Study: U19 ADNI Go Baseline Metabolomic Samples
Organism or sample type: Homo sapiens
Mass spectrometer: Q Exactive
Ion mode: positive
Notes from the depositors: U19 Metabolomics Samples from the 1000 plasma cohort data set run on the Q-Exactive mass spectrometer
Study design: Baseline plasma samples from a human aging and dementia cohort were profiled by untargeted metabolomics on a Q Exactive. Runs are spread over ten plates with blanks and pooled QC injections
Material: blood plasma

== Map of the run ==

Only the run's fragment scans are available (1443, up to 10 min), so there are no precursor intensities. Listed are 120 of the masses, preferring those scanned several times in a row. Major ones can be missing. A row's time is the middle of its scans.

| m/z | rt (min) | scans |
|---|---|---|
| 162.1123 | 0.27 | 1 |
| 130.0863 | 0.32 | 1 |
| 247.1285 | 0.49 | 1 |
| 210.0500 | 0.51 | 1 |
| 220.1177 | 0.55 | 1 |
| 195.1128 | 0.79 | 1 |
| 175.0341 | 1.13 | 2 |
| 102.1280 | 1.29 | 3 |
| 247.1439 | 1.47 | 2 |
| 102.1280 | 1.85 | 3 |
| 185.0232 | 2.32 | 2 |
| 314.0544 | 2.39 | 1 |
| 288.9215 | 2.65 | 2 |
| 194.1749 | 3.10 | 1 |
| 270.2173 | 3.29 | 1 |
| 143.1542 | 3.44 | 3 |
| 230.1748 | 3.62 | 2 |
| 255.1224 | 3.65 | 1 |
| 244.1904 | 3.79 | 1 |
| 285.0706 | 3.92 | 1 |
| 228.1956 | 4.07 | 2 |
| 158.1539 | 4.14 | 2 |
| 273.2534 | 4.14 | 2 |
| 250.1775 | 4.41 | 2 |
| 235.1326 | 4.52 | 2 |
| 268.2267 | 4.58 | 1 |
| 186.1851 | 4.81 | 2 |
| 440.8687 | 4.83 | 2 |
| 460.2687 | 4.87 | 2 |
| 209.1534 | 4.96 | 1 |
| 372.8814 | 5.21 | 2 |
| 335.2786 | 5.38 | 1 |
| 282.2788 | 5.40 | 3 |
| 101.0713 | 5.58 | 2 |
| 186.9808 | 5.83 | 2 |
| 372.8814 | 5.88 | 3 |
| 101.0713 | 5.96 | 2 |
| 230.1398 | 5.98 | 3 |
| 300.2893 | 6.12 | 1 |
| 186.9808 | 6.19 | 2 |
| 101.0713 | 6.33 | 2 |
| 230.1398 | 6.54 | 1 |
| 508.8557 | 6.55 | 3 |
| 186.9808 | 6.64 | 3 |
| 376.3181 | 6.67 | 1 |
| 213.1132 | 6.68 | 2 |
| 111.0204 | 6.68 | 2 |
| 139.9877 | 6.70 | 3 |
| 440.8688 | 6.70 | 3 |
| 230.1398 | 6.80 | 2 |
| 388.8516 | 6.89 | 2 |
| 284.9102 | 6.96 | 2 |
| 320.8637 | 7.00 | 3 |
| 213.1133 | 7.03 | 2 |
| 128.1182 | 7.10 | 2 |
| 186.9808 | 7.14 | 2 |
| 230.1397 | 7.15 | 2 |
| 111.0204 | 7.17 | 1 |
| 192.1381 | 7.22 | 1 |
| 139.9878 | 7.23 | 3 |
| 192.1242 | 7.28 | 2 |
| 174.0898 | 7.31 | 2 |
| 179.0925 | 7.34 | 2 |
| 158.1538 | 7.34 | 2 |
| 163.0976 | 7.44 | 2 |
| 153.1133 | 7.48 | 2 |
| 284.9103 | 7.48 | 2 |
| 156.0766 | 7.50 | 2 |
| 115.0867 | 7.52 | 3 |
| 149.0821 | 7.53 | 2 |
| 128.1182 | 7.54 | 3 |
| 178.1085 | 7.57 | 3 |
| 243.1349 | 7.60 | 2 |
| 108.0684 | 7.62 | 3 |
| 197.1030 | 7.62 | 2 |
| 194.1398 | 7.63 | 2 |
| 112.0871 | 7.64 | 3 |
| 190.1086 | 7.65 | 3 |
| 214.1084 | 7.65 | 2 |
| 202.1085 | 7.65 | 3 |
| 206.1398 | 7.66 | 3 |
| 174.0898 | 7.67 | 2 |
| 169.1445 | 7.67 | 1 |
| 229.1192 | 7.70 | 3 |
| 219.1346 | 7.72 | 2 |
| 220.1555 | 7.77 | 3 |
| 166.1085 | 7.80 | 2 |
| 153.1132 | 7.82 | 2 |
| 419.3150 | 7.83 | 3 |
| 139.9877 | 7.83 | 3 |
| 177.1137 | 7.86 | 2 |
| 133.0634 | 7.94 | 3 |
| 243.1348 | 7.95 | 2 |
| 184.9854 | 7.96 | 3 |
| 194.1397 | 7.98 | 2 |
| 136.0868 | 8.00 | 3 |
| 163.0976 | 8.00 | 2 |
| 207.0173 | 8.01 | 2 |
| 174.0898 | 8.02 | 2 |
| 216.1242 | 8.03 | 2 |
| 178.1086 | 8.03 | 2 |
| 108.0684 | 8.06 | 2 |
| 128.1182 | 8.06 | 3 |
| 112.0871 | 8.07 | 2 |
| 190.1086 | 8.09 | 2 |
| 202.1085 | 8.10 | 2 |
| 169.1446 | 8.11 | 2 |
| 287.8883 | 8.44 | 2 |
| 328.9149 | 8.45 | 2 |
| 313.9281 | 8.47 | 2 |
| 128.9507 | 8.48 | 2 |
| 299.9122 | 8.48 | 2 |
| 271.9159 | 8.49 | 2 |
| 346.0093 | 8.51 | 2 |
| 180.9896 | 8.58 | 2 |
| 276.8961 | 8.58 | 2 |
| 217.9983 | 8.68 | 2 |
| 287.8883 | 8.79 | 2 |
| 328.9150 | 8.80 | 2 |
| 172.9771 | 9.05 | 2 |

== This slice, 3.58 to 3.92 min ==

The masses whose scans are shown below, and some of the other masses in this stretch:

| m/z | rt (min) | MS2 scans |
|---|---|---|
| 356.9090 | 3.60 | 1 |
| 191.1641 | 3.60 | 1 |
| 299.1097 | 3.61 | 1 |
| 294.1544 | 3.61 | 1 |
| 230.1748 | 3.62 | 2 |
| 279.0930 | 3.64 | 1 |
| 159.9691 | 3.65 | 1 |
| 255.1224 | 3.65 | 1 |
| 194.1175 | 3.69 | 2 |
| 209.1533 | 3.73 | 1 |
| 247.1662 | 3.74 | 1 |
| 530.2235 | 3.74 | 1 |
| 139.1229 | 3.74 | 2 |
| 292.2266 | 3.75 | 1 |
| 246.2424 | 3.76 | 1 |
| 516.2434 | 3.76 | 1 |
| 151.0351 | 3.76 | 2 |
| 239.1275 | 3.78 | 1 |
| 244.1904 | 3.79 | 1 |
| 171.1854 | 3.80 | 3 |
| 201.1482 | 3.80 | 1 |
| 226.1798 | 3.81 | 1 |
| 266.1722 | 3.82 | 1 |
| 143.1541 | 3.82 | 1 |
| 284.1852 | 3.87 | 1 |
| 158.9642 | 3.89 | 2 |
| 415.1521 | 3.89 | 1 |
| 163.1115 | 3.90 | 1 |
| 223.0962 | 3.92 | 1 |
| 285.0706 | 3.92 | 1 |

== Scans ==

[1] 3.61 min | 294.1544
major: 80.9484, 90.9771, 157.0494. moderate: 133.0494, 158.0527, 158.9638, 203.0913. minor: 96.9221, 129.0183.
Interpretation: Likely Triethyl citrate, CCOC(=O)CC(O)(CC(=O)OCC)C(=O)OCC (C12H20O7, [M+NH4]+). Some main peaks are unassigned, so the spectrum may be mixed.

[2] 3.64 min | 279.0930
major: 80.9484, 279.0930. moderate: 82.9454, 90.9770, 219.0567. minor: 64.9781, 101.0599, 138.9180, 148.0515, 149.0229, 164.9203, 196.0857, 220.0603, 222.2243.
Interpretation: Composition C18H16OP+; not identified further. A better scan would help confirm this.

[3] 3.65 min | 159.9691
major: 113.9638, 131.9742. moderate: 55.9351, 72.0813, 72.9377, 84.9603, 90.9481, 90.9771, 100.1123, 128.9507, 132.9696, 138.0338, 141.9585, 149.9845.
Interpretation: Likely inorganic or metal-containing ion.

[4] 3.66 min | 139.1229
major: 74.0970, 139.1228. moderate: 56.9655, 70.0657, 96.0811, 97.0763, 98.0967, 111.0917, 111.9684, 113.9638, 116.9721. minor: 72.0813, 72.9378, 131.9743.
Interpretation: Best ion formula, uncertain: C8H15N2+. This spectrum alone may not be enough to confirm it.
Peak assignments: m/z 70.0657 C4H8N+ (C4H7N lost); m/z 72.0813 C4H10N+ (C4H5N lost); m/z 74.0970 C4H12N+ (C4H3N lost); m/z 96.0811 C6H10N+ (C2H5N lost); m/z 97.0763 C5H9N2+ (C3H6 lost); m/z 98.0967 C6H12N+ (C2H3N lost); m/z 111.0917 C6H11N2+ (C2H4 lost); m/z 139.1228 C8H15N2+ precursor

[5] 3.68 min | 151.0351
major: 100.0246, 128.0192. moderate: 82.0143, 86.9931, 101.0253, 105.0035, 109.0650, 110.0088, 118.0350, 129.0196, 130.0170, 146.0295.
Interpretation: Reads as magnesium adduct ion (MgC5H7N2O2+).

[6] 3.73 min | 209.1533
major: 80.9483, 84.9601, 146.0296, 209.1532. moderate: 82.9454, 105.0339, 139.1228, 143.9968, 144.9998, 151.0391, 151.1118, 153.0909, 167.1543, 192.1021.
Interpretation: Composition C13H21O2+; not identified further. A better scan would help confirm this. Some main peaks are unassigned, so the spectrum may be mixed.

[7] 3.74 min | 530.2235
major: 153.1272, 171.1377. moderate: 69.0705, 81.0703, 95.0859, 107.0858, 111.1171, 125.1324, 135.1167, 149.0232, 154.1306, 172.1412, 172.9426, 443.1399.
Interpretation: Tentative formulas, best first: C24H36NO12+, score 0.36; C25H40NO7S2+, score 0.13. Low-mass fragments fit 171.1377 C10H19O2+, 153.1272 C10H17O+, 149.0232 C8H5O3+, 135.1167 C10H15+, 125.1324 C9H17+, 111.1171 C8H15+, 107.0858 C8H11+, 95.0859 C7H11+, 81.0703 C6H9+. Often a marker: 149.0232 (phthalate); isomers are possible.

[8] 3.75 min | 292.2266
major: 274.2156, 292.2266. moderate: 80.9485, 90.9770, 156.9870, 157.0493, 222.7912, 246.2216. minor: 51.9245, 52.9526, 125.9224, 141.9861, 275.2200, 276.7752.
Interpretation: Likely formula C18H29NO2 ([M+H]+, ion C18H30NO2+).

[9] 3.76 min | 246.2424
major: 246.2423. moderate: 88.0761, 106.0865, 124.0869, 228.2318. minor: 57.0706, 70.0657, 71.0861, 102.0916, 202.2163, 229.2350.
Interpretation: Composition C14H32NO2+; not identified further.
Peak assignments: m/z 57.0706 C4H9+; m/z 71.0861 C5H11+; m/z 202.2163 C12H28NO+ (C2H4O lost); m/z 228.2318 C14H30NO+ (H2O lost); m/z 246.2423 C14H32NO2+ precursor

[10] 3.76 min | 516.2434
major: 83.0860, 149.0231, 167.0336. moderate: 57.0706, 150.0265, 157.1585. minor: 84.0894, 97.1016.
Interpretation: Best ion formula, uncertain: C24H38NO11+.
Peak assignments: m/z 57.0706 C4H9+; m/z 83.0860 C6H11+; m/z 97.1016 C7H13+; m/z 149.0231 C8H5O3+; m/z 157.1585 C10H21O+; m/z 167.0336 C8H7O4+

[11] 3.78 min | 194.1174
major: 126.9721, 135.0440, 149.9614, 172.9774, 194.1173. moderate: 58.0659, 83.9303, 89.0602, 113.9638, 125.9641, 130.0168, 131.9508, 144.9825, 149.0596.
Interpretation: Composition C11H16NO2+; not identified further. A better scan would help confirm this.

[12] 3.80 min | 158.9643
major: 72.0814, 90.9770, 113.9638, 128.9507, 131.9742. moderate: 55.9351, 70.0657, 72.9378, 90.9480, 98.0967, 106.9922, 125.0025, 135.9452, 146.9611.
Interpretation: Likely salt cluster ion.

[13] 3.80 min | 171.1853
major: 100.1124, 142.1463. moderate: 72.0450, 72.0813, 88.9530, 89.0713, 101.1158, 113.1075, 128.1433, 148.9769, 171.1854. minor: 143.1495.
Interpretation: Likely formula C10H22N2 ([M+H]+, ion C10H23N2+).
Peak assignments: m/z 72.0813 C4H10N+ (C6H13N lost); m/z 100.1124 C6H14N+ (C4H9N lost); m/z 113.1075 C6H13N2+ (C4H10 lost); m/z 128.1433 C8H18N+ (C2H5N lost); m/z 171.1854 C10H23N2+ precursor
Structure candidates for C10H22N2 [M+H]+, most likely first: N,N,N',N'-tetraethylethene-1,2-diamine, CCN(C=CN(CC)CC)CC 17%; other 83%

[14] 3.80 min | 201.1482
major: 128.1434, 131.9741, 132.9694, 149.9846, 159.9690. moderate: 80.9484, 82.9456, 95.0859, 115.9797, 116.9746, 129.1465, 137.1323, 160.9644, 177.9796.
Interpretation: Composition C11H21O3+; not identified further. A better scan would help confirm this. Some main peaks are unassigned, so the spectrum may be mixed.

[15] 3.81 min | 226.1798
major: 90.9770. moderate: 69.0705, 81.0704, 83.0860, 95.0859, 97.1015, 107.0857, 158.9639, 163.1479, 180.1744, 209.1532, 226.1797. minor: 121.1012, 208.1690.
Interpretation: Best ion formula, uncertain: C13H24NO2+. Some main peaks are unassigned, so the spectrum may be mixed.

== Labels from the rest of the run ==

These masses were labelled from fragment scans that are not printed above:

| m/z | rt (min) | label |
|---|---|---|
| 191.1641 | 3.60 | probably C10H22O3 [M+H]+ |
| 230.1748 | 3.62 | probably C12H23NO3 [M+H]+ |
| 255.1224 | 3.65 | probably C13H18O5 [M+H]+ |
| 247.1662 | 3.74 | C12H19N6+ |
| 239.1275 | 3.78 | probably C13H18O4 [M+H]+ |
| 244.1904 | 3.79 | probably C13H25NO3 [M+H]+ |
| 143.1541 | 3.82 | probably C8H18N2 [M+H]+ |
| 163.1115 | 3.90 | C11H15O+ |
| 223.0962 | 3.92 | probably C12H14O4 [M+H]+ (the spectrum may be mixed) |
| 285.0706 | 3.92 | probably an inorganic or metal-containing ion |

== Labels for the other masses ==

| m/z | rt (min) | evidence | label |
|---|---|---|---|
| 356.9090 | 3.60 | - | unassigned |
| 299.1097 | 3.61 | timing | probably [M+Na]+ of the molecule that gives 294.1544 (likely Triethyl citrate), usually a lab contaminant |
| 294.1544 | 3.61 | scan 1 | likely Triethyl citrate, C12H20O7 [M+NH4]+ (the spectrum may be mixed), usually a lab contaminant |
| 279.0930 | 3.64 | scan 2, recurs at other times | probably C18H16OP+ (perhaps background, or a peak's tail) |
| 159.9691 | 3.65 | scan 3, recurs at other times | probably an inorganic or metal-containing ion (perhaps background, or a peak's tail) |
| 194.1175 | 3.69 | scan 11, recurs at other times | probably C11H16NO2+ (perhaps background, or a peak's tail) |
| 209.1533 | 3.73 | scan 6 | probably C13H21O2+ (the spectrum may be mixed) |
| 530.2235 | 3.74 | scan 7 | unassigned |
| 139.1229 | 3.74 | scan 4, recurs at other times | tentatively C8H15N2+ (perhaps background, or a peak's tail) |
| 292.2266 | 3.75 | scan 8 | probably C18H29NO2 [M+H]+ |
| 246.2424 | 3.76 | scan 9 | C14H32NO2+ |
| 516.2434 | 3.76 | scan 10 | tentatively C24H38NO11+ |
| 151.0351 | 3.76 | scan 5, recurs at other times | probably a magnesium adduct ion (perhaps background, or a peak's tail) |
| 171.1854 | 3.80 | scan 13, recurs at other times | probably C10H22N2 [M+H]+ (perhaps background, or a peak's tail) |
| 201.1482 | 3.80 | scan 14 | probably C11H21O3+ (the spectrum may be mixed) |
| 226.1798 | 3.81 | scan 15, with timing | probably [M+H-H2O]+ of the molecule that gives 244.1904 (C13H25NO3) |
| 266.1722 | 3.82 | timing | probably [M+Na]+ of the molecule that gives 244.1904 (C13H25NO3) |
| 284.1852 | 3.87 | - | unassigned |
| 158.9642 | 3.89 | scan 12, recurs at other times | probably a salt cluster ion (perhaps background, or a peak's tail) |
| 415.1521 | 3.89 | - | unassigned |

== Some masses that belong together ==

- At 3.61 min, 2 masses probably come from one molecule, likely Triethyl citrate (C12H20O7), usually a lab contaminant: 294.1544 [M+NH4]+ and 299.1097 [M+Na]+.
- At 3.79 min, 3 masses probably come from one molecule, C13H25NO3: 244.1904 [M+H]+, 266.1722 [M+Na]+ and 226.1798 [M+H-H2O]+.